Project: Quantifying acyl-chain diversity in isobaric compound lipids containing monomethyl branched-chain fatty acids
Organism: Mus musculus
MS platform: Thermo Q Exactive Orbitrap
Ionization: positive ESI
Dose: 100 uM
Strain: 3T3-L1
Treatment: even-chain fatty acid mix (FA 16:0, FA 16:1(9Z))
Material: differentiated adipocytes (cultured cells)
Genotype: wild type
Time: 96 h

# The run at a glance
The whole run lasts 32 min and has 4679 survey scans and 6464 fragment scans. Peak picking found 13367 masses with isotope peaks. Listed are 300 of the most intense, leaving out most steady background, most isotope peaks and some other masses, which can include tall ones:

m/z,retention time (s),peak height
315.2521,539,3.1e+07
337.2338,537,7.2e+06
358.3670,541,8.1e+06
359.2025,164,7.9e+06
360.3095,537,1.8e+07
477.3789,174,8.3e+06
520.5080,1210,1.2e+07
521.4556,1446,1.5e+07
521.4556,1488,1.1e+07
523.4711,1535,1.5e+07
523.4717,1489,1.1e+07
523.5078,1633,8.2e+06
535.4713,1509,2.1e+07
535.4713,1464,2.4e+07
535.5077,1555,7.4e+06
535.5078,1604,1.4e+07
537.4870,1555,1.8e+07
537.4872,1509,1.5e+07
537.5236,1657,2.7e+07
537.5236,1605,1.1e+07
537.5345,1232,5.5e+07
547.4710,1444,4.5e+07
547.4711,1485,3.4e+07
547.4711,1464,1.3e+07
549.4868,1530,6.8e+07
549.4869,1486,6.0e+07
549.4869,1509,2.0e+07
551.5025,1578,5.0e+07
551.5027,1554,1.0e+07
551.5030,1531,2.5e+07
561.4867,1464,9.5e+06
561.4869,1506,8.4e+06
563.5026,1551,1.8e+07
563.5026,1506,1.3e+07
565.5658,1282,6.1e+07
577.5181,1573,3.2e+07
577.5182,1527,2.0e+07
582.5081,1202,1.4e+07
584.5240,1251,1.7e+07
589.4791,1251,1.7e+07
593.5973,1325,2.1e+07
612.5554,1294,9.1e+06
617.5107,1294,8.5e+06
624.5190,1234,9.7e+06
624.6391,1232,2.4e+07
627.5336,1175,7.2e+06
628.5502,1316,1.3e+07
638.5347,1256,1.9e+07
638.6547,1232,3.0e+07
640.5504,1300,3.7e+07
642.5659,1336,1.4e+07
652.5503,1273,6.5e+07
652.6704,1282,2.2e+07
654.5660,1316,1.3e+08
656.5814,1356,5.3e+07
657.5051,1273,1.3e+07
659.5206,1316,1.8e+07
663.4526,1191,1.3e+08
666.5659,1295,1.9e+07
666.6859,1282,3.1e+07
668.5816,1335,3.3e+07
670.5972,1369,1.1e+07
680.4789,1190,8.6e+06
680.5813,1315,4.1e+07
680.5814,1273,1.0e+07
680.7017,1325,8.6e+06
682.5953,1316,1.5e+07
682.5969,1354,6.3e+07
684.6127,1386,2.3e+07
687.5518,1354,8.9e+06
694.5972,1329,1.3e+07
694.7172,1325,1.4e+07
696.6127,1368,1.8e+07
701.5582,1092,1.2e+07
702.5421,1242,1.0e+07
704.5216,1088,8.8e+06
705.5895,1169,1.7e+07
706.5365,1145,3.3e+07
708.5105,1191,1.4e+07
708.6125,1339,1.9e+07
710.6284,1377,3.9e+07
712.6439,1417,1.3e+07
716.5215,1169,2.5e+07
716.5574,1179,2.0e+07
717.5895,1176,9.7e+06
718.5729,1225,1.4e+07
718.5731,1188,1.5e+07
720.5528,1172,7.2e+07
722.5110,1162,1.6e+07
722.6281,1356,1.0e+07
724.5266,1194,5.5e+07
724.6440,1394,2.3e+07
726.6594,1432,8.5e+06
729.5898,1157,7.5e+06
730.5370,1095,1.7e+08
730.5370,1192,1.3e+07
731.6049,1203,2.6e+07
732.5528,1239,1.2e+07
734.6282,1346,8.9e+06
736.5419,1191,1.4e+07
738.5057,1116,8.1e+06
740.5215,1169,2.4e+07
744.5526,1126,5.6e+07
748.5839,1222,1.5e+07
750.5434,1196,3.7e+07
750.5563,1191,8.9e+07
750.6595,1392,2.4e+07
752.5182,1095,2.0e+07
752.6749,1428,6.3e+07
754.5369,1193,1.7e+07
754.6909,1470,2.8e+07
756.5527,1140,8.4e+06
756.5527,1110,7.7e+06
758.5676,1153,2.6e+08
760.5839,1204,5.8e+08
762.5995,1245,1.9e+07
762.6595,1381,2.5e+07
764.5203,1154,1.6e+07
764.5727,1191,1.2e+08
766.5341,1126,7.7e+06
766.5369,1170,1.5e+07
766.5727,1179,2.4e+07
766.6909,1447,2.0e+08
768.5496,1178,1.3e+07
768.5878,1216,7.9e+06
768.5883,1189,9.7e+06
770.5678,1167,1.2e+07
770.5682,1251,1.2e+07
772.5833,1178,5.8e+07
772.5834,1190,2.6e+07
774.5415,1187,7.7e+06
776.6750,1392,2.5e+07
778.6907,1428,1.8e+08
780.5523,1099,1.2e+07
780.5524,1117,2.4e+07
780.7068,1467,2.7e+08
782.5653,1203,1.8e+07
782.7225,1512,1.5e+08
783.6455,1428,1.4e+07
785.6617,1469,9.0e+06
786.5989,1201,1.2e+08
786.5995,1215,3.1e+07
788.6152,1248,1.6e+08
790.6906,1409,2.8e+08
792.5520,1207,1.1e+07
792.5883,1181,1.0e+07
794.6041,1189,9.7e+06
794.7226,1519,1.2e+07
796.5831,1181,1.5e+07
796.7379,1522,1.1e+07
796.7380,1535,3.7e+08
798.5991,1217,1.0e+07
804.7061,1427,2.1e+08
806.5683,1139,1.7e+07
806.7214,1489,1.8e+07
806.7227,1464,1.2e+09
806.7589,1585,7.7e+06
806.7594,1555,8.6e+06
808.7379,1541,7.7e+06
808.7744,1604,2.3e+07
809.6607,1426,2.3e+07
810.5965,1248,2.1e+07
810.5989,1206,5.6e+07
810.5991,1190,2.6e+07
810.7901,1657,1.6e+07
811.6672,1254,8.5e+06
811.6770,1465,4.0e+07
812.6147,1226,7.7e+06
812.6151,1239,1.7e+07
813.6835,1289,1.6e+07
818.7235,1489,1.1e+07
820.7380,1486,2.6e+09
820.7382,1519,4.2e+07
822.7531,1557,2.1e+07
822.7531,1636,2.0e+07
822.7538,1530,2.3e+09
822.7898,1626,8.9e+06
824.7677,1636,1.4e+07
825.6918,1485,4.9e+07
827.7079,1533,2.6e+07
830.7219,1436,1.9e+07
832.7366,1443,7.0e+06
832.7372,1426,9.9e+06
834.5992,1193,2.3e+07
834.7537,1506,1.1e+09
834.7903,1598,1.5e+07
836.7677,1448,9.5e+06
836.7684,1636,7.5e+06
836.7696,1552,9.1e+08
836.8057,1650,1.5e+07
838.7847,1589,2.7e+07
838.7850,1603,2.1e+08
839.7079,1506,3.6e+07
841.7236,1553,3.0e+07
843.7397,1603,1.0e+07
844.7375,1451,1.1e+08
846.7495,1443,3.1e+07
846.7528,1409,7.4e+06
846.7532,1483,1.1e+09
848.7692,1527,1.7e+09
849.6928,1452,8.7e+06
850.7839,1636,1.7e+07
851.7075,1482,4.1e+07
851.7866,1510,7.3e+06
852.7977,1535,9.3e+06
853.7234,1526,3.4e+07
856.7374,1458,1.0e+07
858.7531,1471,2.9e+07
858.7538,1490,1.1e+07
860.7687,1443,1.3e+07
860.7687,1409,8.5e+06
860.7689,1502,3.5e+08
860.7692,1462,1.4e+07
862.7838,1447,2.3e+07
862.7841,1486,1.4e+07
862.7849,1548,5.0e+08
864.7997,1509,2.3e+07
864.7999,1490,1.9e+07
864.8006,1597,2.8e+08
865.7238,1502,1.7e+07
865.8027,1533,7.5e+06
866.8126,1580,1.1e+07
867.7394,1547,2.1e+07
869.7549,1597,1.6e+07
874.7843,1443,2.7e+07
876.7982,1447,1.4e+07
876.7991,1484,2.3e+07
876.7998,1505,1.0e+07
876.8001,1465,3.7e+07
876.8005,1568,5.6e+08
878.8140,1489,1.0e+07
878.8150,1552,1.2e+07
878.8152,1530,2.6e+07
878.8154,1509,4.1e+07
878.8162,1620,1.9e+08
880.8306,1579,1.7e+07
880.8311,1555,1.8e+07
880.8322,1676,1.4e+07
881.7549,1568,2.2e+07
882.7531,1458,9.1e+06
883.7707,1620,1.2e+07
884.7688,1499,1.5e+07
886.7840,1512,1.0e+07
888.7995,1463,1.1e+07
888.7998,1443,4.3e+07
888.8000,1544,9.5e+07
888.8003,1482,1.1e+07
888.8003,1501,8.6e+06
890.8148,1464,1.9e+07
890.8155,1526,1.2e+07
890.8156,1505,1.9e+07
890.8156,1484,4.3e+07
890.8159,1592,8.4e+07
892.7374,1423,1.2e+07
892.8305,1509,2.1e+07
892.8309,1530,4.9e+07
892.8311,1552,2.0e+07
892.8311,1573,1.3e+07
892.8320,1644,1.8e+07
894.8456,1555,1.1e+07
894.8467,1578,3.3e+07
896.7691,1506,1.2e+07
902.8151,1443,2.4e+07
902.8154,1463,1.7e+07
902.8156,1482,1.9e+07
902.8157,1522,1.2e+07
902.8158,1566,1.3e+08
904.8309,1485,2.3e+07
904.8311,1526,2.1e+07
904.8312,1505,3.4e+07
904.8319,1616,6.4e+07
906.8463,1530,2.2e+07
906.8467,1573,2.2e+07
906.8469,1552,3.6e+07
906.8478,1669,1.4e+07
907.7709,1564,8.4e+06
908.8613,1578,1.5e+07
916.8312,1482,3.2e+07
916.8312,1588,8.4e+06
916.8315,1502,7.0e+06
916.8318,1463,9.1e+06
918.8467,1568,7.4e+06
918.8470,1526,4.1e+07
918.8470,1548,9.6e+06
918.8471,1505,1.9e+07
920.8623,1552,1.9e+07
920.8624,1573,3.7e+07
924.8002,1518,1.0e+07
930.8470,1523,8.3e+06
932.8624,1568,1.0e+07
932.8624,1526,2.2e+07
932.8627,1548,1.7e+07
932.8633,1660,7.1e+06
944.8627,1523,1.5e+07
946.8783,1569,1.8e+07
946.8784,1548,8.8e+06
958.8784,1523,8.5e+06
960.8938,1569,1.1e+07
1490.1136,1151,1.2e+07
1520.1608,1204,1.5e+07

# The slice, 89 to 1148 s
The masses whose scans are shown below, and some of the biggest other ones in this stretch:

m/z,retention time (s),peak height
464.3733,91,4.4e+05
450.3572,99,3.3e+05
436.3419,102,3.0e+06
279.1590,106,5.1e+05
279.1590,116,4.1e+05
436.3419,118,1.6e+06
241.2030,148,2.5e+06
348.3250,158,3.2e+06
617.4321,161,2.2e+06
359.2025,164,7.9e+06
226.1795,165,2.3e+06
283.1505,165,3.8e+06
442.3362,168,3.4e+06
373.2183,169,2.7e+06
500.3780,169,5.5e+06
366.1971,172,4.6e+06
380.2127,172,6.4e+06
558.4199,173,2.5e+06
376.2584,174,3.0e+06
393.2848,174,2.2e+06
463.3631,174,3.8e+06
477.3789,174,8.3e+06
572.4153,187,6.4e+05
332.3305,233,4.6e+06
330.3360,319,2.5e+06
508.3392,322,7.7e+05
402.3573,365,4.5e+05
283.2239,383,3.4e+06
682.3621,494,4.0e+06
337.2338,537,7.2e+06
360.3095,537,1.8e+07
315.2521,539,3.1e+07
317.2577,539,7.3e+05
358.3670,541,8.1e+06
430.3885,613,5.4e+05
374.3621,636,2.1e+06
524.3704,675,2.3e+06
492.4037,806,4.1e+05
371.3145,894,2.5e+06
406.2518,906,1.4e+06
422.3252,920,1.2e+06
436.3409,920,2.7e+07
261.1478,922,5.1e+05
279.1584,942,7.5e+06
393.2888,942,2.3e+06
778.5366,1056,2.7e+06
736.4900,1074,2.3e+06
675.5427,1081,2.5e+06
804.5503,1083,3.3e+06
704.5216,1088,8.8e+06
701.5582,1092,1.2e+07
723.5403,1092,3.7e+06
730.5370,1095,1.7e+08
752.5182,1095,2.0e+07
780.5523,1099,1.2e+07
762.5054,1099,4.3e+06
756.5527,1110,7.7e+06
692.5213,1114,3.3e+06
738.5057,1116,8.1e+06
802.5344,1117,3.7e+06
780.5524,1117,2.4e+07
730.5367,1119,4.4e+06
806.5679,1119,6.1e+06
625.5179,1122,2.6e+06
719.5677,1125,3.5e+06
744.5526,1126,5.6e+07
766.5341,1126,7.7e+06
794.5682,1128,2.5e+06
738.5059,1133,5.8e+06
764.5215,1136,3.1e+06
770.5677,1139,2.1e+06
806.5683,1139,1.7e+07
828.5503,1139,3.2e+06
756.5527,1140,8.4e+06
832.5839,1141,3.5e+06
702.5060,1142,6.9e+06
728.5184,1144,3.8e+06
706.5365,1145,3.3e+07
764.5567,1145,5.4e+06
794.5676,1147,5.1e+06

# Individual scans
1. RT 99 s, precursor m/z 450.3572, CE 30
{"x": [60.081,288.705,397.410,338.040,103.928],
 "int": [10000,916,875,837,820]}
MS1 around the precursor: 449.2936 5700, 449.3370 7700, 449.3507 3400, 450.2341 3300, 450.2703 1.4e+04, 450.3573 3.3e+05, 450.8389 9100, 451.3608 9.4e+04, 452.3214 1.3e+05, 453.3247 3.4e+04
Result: Tentative composition C27H48NO4+. Estimated probability 0.89.
Peak formulas, by exact mass:
  60.081: C3H10N+

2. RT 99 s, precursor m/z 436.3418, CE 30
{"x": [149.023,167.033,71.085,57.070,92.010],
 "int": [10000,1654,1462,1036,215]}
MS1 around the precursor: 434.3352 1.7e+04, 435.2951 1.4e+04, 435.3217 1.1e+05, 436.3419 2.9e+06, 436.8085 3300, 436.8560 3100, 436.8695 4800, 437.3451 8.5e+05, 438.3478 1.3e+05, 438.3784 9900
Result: Ion C26H46NO4+, likely [M+NH4]+ of C26H42O4; structure open. Estimated probability 0.93. Class: Benzene and substituted derivatives.
Candidates for C26H42O4 [M+NH4]+, with the chance of each:
  Dinonyl phthalate, CCCCCCCCCOC(=O)c1ccccc1C(=O)OCCCCCCCCC 0.11
  Octyl decyl phthalate, CCCCCCCCCCOC(=O)c1ccccc1C(=O)OCCCCCCCC 0.05
  1-O-heptyl 2-O-undecyl benzene-1,2-dicarboxylate, CCCCCCCCCCCOC(=O)c1ccccc1C(=O)OCCCCCCC 0.04
  bis(2-ethylheptyl) benzene-1,2-dicarboxylate, CCCCCC(CC)COC(=O)c1ccccc1C(=O)OCC(CC)CCCCC 0.03
  not listed 0.77
Peak formulas, by exact mass:
  167.033: C8H7O4+
  149.023: C8H5O3+
  71.085: C5H11+
  57.070: C4H9+

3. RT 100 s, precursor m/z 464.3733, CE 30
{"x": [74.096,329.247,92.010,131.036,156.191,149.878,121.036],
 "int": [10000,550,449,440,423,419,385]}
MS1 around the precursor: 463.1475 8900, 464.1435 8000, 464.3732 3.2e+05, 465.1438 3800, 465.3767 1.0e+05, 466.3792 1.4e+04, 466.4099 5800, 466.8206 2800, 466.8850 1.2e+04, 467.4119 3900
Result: Tentative composition C28H50NO4+. A better scan would help confirm this. Estimated probability 0.79.
Peak formulas, by exact mass:
  74.096: C4H12N+

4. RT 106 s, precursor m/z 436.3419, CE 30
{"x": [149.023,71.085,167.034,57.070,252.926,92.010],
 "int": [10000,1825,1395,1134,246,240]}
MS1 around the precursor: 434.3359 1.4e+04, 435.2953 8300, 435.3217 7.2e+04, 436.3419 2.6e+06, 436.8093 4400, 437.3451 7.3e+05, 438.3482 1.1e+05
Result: Ion C26H46NO4+, likely [M+NH4]+ of C26H42O4; structure open. Estimated probability 0.93. Class: Benzene and substituted derivatives.
Candidates for C26H42O4 [M+NH4]+, with the chance of each:
  Dinonyl phthalate, CCCCCCCCCOC(=O)c1ccccc1C(=O)OCCCCCCCCC 0.11
  Octyl decyl phthalate, CCCCCCCCCCOC(=O)c1ccccc1C(=O)OCCCCCCCC 0.05
  1-O-heptyl 2-O-undecyl benzene-1,2-dicarboxylate, CCCCCCCCCCCOC(=O)c1ccccc1C(=O)OCCCCCCC 0.04
  bis(2-ethylheptyl) benzene-1,2-dicarboxylate, CCCCCC(CC)COC(=O)c1ccccc1C(=O)OCC(CC)CCCCC 0.03
  not listed 0.77
Peak formulas, by exact mass:
  167.034: C8H7O4+
  149.023: C8H5O3+
  71.085: C5H11+
  57.070: C4H9+

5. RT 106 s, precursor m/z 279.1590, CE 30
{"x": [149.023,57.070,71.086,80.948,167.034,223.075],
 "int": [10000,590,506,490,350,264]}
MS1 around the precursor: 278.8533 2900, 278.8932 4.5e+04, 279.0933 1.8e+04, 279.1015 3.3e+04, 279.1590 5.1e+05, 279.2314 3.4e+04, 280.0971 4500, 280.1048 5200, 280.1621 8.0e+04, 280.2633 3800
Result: Tentatively MEHP, CCCCC(CC)COC(=O)c1ccccc1C(=O)O (C16H22O4, [M+H]+). Estimated probability 0.65.
Candidates for C16H22O4 [M+H]+, with the chance of each:
  MEHP, CCCCC(CC)COC(=O)c1ccccc1C(=O)O 0.65
  Octyl hydrogen phthalate, CCCCCCCCOC(=O)c1ccccc1C(=O)O 0.04
  not listed 0.31
Peak formulas, by exact mass:
  149.023: C8H5O3+
  71.086: C5H11+
  57.070: C4H9+

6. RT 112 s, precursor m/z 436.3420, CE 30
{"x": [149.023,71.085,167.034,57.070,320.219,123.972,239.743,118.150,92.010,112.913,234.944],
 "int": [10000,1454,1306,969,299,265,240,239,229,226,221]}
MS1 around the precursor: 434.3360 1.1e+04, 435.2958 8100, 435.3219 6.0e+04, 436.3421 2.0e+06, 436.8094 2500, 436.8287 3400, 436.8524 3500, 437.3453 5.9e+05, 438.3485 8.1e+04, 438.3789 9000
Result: Ion C26H46NO4+, likely [M+NH4]+ of C26H42O4; structure open. Estimated probability 0.92. Class: Benzene and substituted derivatives.
Candidates for C26H42O4 [M+NH4]+, with the chance of each:
  Dinonyl phthalate, CCCCCCCCCOC(=O)c1ccccc1C(=O)OCCCCCCCCC 0.11
  Octyl decyl phthalate, CCCCCCCCCCOC(=O)c1ccccc1C(=O)OCCCCCCCC 0.05
  1-O-heptyl 2-O-undecyl benzene-1,2-dicarboxylate, CCCCCCCCCCCOC(=O)c1ccccc1C(=O)OCCCCCCC 0.04
  bis(2-ethylheptyl) benzene-1,2-dicarboxylate, CCCCCC(CC)COC(=O)c1ccccc1C(=O)OCC(CC)CCCCC 0.03
  not listed 0.77
Peak formulas, by exact mass:
  167.034: C8H7O4+
  149.023: C8H5O3+
  71.085: C5H11+
  57.070: C4H9+

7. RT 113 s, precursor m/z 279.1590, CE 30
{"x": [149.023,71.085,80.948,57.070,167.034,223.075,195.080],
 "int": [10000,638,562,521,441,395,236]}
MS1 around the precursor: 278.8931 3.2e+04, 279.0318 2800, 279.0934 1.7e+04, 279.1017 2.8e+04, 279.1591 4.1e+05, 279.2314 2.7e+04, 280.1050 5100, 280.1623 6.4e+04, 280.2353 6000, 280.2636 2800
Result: Tentatively MEHP, CCCCC(CC)COC(=O)c1ccccc1C(=O)O (C16H22O4, [M+H]+). Estimated probability 0.65. Class: Benzene and substituted derivatives.
Candidates for C16H22O4 [M+H]+, with the chance of each:
  MEHP, CCCCC(CC)COC(=O)c1ccccc1C(=O)O 0.65
  Octyl hydrogen phthalate, CCCCCCCCOC(=O)c1ccccc1C(=O)O 0.04
  not listed 0.31
Peak formulas, by exact mass:
  167.034: C8H7O4+
  149.023: C8H5O3+
  71.085: C5H11+
  57.070: C4H9+

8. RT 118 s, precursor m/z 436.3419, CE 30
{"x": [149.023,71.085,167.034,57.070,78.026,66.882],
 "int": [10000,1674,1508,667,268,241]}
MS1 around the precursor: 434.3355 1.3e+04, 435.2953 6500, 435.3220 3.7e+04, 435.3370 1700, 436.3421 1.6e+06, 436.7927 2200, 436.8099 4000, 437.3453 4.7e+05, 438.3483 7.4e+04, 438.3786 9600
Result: Ion C26H46NO4+, likely [M+NH4]+ of C26H42O4; structure open. Estimated probability 0.93. Class: Benzene and substituted derivatives.
Candidates for C26H42O4 [M+NH4]+, with the chance of each:
  Dinonyl phthalate, CCCCCCCCCOC(=O)c1ccccc1C(=O)OCCCCCCCCC 0.11
  Octyl decyl phthalate, CCCCCCCCCCOC(=O)c1ccccc1C(=O)OCCCCCCCC 0.05
  1-O-heptyl 2-O-undecyl benzene-1,2-dicarboxylate, CCCCCCCCCCCOC(=O)c1ccccc1C(=O)OCCCCCCC 0.04
  bis(2-ethylheptyl) benzene-1,2-dicarboxylate, CCCCCC(CC)COC(=O)c1ccccc1C(=O)OCC(CC)CCCCC 0.03
  not listed 0.77
Peak formulas, by exact mass:
  167.034: C8H7O4+
  149.023: C8H5O3+
  71.085: C5H11+
  57.070: C4H9+

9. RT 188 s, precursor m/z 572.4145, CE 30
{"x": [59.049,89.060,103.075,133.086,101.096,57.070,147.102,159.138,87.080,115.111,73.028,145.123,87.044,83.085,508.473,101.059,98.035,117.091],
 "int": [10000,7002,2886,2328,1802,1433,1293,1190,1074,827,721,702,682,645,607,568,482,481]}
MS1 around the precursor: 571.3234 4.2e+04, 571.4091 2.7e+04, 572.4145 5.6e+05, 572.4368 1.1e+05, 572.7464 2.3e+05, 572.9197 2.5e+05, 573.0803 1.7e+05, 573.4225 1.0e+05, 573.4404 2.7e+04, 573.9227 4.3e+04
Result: Formula candidates: C31H58NO8+, score 0.85. Assuming C31H58NO8+: fragments: 159.138 C9H19O2+, 147.102 C7H15O3+, 145.123 C8H17O2+, 117.091 C6H13O2+, 115.111 C7H15O+, 103.075 C5H11O2+, 101.096 C6H13O+, 101.059 C5H9O2+, 87.080 C5H11O+, 87.044 C4H7O2+, 83.085 C6H11+, 73.028 C3H5O2+, 59.049 C3H7O+, 57.070 C4H9+. The spectrum may be mixed.

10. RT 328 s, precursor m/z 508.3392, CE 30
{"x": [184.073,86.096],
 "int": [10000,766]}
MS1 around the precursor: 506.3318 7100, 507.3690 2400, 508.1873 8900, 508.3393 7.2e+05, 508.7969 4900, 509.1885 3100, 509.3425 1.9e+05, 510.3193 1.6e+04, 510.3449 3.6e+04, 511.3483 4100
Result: A weak lead: LPC 17:1, C25H50NO7P, [M+H]+. Estimated probability 0.54.
Peak formulas, by exact mass:
  184.073: C5H15NO4P+
  86.096: C5H12N+

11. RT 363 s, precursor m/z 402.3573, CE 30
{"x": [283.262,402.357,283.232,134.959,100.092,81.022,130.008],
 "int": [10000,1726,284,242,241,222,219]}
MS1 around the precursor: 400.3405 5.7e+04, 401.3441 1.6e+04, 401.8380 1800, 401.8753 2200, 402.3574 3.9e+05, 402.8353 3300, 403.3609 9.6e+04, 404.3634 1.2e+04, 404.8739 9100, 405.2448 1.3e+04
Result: Tentative composition C23H48NO4+. Estimated probability 0.74.
Candidates, with the chance of each:
  2-hexadecanoyloxyethyl-bis(2-hydroxyethyl)-methylazanium, CCCCCCCCCCCCCCCC(=O)OCC[N+](C)(CCO)CCO as [M]+ 0.05
  12-(oxan-2-yloxy)octadecanoic acid, CCCCCCC(CCCCCCCCCCC(=O)O)OC1CCCCO1 as [M+NH4]+ 0.03
  CCCCCCCCCCCCCCCC(=O)OCCN(C)CCOCCO as [M+H]+ (in silico) 0.03
  not listed 0.89
Peak formulas, by exact mass:
  402.357: C23H48NO4+ precursor
  283.262: C18H35O2+

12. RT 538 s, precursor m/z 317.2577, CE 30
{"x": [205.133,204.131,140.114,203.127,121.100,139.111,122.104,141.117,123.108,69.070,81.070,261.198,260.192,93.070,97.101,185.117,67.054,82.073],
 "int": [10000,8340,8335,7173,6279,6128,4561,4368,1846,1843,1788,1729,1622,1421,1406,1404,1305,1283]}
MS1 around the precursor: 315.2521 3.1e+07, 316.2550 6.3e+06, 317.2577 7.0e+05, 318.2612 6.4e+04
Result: Small ions: 139.111 C9H15O+, 121.100 C9H13+, 97.101 C7H13+, 93.070 C7H9+, 81.070 C6H9+, 69.070 C5H9+, 67.054 C5H7+.

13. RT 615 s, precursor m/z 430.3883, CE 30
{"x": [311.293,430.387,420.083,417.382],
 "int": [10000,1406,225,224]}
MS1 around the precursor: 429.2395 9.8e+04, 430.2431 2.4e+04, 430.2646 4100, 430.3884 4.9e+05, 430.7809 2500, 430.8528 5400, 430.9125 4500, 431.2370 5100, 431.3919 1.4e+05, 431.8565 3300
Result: Tentative composition C25H52NO4+. Estimated probability 0.51.
Peak formulas, by exact mass:
  430.387: C25H52NO4+ precursor
  311.293: C20H39O2+

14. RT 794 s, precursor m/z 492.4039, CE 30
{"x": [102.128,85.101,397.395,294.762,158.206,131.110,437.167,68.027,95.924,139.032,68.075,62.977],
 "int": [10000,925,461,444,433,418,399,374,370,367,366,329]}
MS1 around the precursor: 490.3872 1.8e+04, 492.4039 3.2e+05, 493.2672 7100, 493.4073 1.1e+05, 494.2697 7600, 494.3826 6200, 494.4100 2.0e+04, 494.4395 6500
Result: Tentative composition C30H54NO4+. Estimated probability 0.79.
Peak formulas, by exact mass:
  102.128: C6H16N+
  85.101: C6H13+

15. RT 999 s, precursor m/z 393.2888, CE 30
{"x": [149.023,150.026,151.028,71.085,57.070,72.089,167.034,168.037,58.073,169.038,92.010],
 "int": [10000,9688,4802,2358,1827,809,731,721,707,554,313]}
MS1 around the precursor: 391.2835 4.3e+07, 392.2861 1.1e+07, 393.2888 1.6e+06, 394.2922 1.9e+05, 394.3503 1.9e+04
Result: Small ions: 71.085 C5H11+, 57.070 C4H9+.

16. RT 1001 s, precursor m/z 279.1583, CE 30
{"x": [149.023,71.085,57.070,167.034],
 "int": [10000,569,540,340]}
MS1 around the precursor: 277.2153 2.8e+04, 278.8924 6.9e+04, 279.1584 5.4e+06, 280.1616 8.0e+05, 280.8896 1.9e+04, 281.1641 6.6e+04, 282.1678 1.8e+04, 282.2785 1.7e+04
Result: Tentatively MEHP, CCCCC(CC)COC(=O)c1ccccc1C(=O)O (C16H22O4, [M+H]+). Estimated probability 0.66. Class: Benzene and substituted derivatives.
Candidates for C16H22O4 [M+H]+, with the chance of each:
  MEHP, CCCCC(CC)COC(=O)c1ccccc1C(=O)O 0.66
  Octyl hydrogen phthalate, CCCCCCCCOC(=O)c1ccccc1C(=O)O 0.04
  not listed 0.30
Peak formulas, by exact mass:
  149.023: C8H5O3+
  71.085: C5H11+
  57.070: C4H9+

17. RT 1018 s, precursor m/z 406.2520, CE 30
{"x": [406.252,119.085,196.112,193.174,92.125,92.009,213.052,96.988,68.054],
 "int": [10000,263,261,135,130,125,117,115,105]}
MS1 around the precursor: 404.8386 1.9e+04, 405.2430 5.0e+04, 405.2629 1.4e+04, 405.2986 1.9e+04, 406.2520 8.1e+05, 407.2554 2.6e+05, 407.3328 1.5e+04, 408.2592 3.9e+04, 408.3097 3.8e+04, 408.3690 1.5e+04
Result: Likely diAMS, CC(C)(c1ccccc1)c1ccc(Nc2ccc(C(C)(C)c3ccccc3)cc2)cc1 (C30H31N, [M+H]+).

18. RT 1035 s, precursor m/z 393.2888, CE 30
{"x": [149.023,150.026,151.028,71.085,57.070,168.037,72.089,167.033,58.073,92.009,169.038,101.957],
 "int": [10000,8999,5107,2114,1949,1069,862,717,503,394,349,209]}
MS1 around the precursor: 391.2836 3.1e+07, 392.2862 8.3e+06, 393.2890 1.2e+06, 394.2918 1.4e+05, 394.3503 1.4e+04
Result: Small ions: 71.085 C5H11+, 57.070 C4H9+.

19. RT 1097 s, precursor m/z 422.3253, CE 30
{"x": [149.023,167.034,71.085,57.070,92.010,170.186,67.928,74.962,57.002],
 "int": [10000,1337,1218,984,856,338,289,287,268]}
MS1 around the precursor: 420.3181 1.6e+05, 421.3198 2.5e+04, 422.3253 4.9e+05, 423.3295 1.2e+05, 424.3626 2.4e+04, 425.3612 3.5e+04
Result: Ion C25H44NO4+, likely [M+NH4]+ of C25H40O4; structure open. Estimated probability 0.93.
Peak formulas, by exact mass:
  167.034: C8H7O4+
  149.023: C8H5O3+
  71.085: C5H11+
  57.070: C4H9+

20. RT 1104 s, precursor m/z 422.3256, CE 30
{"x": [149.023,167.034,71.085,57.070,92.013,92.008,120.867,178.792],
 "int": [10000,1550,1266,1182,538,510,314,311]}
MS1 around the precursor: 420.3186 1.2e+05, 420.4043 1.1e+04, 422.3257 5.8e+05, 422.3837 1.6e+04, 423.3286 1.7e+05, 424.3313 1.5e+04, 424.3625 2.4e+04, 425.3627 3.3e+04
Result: Ion C25H44NO4+, likely [M+NH4]+ of C25H40O4; structure open. Estimated probability 0.94.
Peak formulas, by exact mass:
  167.034: C8H7O4+
  149.023: C8H5O3+
  71.085: C5H11+
  57.070: C4H9+

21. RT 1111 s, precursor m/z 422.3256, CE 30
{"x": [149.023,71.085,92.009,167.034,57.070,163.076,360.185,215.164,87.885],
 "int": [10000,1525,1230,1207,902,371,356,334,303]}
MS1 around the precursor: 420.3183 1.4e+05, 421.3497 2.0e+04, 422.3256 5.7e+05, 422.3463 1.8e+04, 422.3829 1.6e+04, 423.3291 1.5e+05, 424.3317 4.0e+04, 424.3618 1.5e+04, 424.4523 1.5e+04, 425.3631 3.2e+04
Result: Ion C25H44NO4+, likely [M+NH4]+ of C25H40O4; structure open. Estimated probability 0.93. Class: Benzene and substituted derivatives.
Peak formulas, by exact mass:
  167.034: C8H7O4+
  149.023: C8H5O3+
  71.085: C5H11+
  57.070: C4H9+

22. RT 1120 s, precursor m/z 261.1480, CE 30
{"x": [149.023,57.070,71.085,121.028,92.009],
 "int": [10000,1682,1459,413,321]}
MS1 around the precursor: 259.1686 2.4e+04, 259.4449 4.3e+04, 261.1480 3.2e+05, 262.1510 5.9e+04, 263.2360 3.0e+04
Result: The ion is C16H21O3+. Estimated probability 1.00.
Peak formulas, by exact mass:
  149.023: C8H5O3+
  121.028: C7H5O2+
  71.085: C5H11+
  57.070: C4H9+

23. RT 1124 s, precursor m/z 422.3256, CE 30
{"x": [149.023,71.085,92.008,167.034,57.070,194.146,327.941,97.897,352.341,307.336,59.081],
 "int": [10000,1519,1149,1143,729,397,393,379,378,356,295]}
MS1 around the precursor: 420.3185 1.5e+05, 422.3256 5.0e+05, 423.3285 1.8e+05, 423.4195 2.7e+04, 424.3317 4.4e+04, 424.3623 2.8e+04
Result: Ion C25H44NO4+, likely [M+NH4]+ of C25H40O4; structure open. Estimated probability 0.92. Class: Benzene and substituted derivatives.
Peak formulas, by exact mass:
  167.034: C8H7O4+
  149.023: C8H5O3+
  71.085: C5H11+
  57.070: C4H9+

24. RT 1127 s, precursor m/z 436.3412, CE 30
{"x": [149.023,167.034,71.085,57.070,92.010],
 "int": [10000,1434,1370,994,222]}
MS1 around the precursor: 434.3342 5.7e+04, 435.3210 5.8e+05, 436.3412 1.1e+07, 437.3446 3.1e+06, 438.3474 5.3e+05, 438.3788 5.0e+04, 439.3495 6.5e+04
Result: Ion C26H46NO4+, likely [M+NH4]+ of C26H42O4; structure open. Estimated probability 0.93. Class: Benzene and substituted derivatives.
Candidates for C26H42O4 [M+NH4]+, with the chance of each:
  Dinonyl phthalate, CCCCCCCCCOC(=O)c1ccccc1C(=O)OCCCCCCCCC 0.11
  Octyl decyl phthalate, CCCCCCCCCCOC(=O)c1ccccc1C(=O)OCCCCCCCC 0.05
  1-O-heptyl 2-O-undecyl benzene-1,2-dicarboxylate, CCCCCCCCCCCOC(=O)c1ccccc1C(=O)OCCCCCCC 0.04
  bis(2-ethylheptyl) benzene-1,2-dicarboxylate, CCCCCC(CC)COC(=O)c1ccccc1C(=O)OCC(CC)CCCCC 0.03
  not listed 0.77
Peak formulas, by exact mass:
  167.034: C8H7O4+
  149.023: C8H5O3+
  71.085: C5H11+
  57.070: C4H9+

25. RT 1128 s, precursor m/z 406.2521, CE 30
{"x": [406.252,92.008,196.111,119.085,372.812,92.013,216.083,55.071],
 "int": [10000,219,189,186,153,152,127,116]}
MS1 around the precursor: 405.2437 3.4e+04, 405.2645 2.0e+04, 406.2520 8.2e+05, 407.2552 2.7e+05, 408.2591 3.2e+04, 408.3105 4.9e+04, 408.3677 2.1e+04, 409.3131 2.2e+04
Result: Tentative composition C30H32N+. A better scan would help confirm this.

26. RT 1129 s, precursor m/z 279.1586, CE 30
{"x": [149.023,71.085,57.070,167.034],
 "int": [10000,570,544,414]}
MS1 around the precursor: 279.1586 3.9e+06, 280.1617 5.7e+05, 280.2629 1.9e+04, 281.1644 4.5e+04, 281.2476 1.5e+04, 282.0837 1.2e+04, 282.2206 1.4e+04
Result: Tentatively MEHP, CCCCC(CC)COC(=O)c1ccccc1C(=O)O (C16H22O4, [M+H]+). Estimated probability 0.67. Class: Benzene and substituted derivatives.
Candidates for C16H22O4 [M+H]+, with the chance of each:
  MEHP, CCCCC(CC)COC(=O)c1ccccc1C(=O)O 0.67
  Octyl hydrogen phthalate, CCCCCCCCOC(=O)c1ccccc1C(=O)O 0.04
  not listed 0.29
Peak formulas, by exact mass:
  167.034: C8H7O4+
  149.023: C8H5O3+
  71.085: C5H11+
  57.070: C4H9+

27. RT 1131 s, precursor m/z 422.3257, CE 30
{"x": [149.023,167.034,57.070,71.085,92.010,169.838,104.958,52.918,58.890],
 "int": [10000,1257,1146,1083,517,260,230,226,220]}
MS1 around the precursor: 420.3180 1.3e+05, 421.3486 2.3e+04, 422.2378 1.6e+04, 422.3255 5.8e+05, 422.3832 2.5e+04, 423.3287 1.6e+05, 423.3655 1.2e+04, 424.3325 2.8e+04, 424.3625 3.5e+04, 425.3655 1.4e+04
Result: Ion C25H44NO4+, likely [M+NH4]+ of C25H40O4; structure open. Estimated probability 0.94.
Peak formulas, by exact mass:
  167.034: C8H7O4+
  149.023: C8H5O3+
  71.085: C5H11+
  57.070: C4H9+

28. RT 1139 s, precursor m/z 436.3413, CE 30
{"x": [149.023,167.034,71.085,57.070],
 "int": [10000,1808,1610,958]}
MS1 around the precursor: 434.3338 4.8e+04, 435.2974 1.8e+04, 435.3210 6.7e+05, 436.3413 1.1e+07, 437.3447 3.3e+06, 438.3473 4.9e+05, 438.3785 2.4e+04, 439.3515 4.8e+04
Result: Ion C26H46NO4+, likely [M+NH4]+ of C26H42O4; structure open. Estimated probability 0.93. Class: Benzene and substituted derivatives.
Candidates for C26H42O4 [M+NH4]+, with the chance of each:
  Dinonyl phthalate, CCCCCCCCCOC(=O)c1ccccc1C(=O)OCCCCCCCCC 0.11
  Octyl decyl phthalate, CCCCCCCCCCOC(=O)c1ccccc1C(=O)OCCCCCCCC 0.05
  1-O-heptyl 2-O-undecyl benzene-1,2-dicarboxylate, CCCCCCCCCCCOC(=O)c1ccccc1C(=O)OCCCCCCC 0.04
  bis(2-ethylheptyl) benzene-1,2-dicarboxylate, CCCCCC(CC)COC(=O)c1ccccc1C(=O)OCC(CC)CCCCC 0.03
  not listed 0.77
Peak formulas, by exact mass:
  167.034: C8H7O4+
  149.023: C8H5O3+
  71.085: C5H11+
  57.070: C4H9+

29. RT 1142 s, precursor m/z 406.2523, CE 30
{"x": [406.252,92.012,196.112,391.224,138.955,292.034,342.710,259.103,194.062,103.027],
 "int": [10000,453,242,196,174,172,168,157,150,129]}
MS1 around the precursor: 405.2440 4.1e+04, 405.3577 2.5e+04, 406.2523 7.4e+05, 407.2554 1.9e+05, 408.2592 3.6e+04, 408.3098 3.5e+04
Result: Tentative composition C30H32N+. A better scan would help confirm this.

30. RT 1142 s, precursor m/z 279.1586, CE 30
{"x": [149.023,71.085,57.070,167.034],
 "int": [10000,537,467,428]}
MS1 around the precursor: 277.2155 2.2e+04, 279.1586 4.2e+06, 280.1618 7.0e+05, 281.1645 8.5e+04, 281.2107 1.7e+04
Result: Tentatively MEHP, CCCCC(CC)COC(=O)c1ccccc1C(=O)O (C16H22O4, [M+H]+). Estimated probability 0.67.
Candidates for C16H22O4 [M+H]+, with the chance of each:
  MEHP, CCCCC(CC)COC(=O)c1ccccc1C(=O)O 0.67
  Octyl hydrogen phthalate, CCCCCCCCOC(=O)c1ccccc1C(=O)O 0.04
  not listed 0.29
Peak formulas, by exact mass:
  167.034: C8H7O4+
  149.023: C8H5O3+
  71.085: C5H11+
  57.070: C4H9+

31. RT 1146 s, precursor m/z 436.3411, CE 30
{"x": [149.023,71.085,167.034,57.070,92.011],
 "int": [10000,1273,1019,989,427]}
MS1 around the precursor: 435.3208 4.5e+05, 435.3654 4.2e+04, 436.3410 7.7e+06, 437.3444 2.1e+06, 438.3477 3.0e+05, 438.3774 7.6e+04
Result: Ion C26H46NO4+, likely [M+NH4]+ of C26H42O4; structure open. Estimated probability 0.93.
Candidates for C26H42O4 [M+NH4]+, with the chance of each:
  Dinonyl phthalate, CCCCCCCCCOC(=O)c1ccccc1C(=O)OCCCCCCCCC 0.11
  Octyl decyl phthalate, CCCCCCCCCCOC(=O)c1ccccc1C(=O)OCCCCCCCC 0.05
  1-O-heptyl 2-O-undecyl benzene-1,2-dicarboxylate, CCCCCCCCCCCOC(=O)c1ccccc1C(=O)OCCCCCCC 0.04
  bis(2-ethylheptyl) benzene-1,2-dicarboxylate, CCCCCC(CC)COC(=O)c1ccccc1C(=O)OCC(CC)CCCCC 0.03
  not listed 0.77
Peak formulas, by exact mass:
  167.034: C8H7O4+
  149.023: C8H5O3+
  71.085: C5H11+
  57.070: C4H9+

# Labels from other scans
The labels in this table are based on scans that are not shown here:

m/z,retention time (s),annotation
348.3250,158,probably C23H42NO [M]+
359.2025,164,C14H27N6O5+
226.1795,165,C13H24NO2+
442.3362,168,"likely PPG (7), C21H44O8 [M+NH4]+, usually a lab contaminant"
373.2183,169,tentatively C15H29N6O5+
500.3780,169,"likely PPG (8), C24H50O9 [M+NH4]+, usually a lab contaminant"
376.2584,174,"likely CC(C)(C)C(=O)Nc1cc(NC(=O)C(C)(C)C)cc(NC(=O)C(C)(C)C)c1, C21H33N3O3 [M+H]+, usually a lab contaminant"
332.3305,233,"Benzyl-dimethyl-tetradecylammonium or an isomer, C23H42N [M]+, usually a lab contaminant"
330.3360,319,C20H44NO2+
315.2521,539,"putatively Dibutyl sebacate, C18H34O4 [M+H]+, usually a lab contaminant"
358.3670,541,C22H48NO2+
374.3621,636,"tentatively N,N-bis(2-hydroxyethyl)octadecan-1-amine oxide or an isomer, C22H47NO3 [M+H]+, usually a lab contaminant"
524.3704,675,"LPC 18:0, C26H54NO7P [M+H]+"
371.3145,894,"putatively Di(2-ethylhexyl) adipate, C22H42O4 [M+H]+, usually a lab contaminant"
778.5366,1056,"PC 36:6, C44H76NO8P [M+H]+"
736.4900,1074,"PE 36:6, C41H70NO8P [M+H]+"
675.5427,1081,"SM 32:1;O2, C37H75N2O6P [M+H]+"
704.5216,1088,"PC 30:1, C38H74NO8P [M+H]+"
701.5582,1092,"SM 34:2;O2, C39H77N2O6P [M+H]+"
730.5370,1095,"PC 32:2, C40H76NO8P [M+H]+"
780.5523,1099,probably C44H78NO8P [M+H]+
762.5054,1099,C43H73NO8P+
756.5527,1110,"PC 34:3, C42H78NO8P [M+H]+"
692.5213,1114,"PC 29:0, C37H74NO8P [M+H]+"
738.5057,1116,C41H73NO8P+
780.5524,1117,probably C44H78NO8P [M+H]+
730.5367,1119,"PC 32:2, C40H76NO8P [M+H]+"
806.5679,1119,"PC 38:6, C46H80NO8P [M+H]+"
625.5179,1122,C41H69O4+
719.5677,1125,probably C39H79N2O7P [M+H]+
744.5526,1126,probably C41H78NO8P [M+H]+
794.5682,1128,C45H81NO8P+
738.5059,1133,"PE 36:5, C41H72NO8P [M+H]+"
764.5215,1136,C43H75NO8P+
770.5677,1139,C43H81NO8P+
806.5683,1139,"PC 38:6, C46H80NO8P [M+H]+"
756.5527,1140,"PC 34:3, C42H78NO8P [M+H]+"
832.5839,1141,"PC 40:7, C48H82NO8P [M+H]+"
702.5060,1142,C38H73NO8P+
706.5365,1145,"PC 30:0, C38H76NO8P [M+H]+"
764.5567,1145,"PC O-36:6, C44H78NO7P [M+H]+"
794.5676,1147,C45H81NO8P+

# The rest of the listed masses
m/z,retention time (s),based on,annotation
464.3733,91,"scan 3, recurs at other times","tentatively C28H50NO4+ (perhaps background, or a peak's tail)"
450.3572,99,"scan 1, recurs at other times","tentatively C27H48NO4+ (perhaps background, or a peak's tail)"
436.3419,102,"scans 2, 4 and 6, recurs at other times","probably C26H42O4 [M+NH4]+ (perhaps background, or a peak's tail)"
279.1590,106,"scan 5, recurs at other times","tentatively MEHP, C16H22O4 [M+H]+, usually a lab contaminant (perhaps background, or a peak's tail)"
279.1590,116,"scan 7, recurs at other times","tentatively MEHP, C16H22O4 [M+H]+, usually a lab contaminant (perhaps background, or a peak's tail)"
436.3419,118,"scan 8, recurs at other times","probably C26H42O4 [M+NH4]+ (perhaps background, or a peak's tail)"
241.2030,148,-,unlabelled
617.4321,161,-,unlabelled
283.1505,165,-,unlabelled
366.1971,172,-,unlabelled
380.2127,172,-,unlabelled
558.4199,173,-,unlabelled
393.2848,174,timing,"probably [M+NH4]+ of the molecule that gives 376.2584 (C21H33N3O3), usually a lab contaminant"
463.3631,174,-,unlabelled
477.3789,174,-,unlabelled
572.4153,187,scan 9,unlabelled
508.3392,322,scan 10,"tentatively LPC 17:1, C25H50NO7P [M+H]+, often an added standard"
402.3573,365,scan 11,tentatively C23H48NO4+
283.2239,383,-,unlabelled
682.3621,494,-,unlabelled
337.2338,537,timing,"probably [M+Na]+ of the molecule that gives 315.2521 (putatively Dibutyl sebacate), usually a lab contaminant"
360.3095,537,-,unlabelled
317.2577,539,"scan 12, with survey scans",probably an isotope peak of 315.2521
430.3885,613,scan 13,tentatively C25H52NO4+
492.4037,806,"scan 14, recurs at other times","tentatively C30H54NO4+ (perhaps background, or a peak's tail)"
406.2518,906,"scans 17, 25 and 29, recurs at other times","likely diAMS, C30H31N [M+H]+, usually a lab contaminant (perhaps background, or a peak's tail)"
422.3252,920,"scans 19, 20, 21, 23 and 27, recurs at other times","probably C25H40O4 [M+NH4]+ (perhaps background, or a peak's tail)"
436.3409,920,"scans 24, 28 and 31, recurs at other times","probably C26H42O4 [M+NH4]+ (perhaps background, or a peak's tail)"
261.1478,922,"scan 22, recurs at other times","C16H21O3+ (perhaps background, or a peak's tail)"
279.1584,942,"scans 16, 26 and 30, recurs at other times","tentatively MEHP, C16H22O4 [M+H]+, usually a lab contaminant (perhaps background, or a peak's tail)"
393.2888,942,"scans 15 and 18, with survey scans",probably an isotope peak of 391.2834
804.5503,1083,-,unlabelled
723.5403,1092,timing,probably [M+Na]+ of the molecule that gives 701.5582 (SM 34:2;O2)
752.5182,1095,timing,probably [M+Na]+ of the molecule that gives 730.5370 (PC 32:2)
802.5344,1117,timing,probably [M+Na]+ of the molecule that gives 780.5524 (C44H78NO8P)
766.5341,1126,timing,probably [M+Na]+ of the molecule that gives 744.5526 (C41H78NO8P)
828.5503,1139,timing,probably [M+Na]+ of the molecule that gives 806.5683 (PC 38:6)
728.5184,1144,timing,probably [M+Na]+ of the molecule that gives 706.5365 (PC 30:0)

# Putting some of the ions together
- At 174 s, 2 masses probably come from one molecule, likely CC(C)(C)C(=O)Nc1cc(NC(=O)C(C)(C)C)cc(NC(=O)C(C)(C)C)c1 (C21H33N3O3), usually a lab contaminant: 376.2584 [M+H]+ and 393.2848 [M+NH4]+.
- At 539 s, 2 masses probably come from one molecule, putatively Dibutyl sebacate (C18H34O4), usually a lab contaminant: 315.2521 [M+H]+ and 337.2338 [M+Na]+.
- At 1092 s, 2 masses probably come from one molecule, SM 34:2;O2 (C39H77N2O6P): 701.5582 [M+H]+ and 723.5403 [M+Na]+.
- At 1095 s, 2 masses probably come from one molecule, PC 32:2 (C40H76NO8P): 730.5370 [M+H]+ and 752.5182 [M+Na]+.
- At 1117 s, 2 masses probably come from one molecule, C44H78NO8P: 780.5524 [M+H]+ and 802.5344 [M+Na]+.
- At 1126 s, 2 masses probably come from one molecule, C41H78NO8P: 744.5526 [M+H]+ and 766.5341 [M+Na]+.
- At 1139 s, 2 masses probably come from one molecule, PC 38:6 (C46H80NO8P): 806.5683 [M+H]+ and 828.5503 [M+Na]+.
- At 1145 s, 2 masses probably come from one molecule, PC 30:0 (C38H76NO8P): 706.5365 [M+H]+ and 728.5184 [M+Na]+.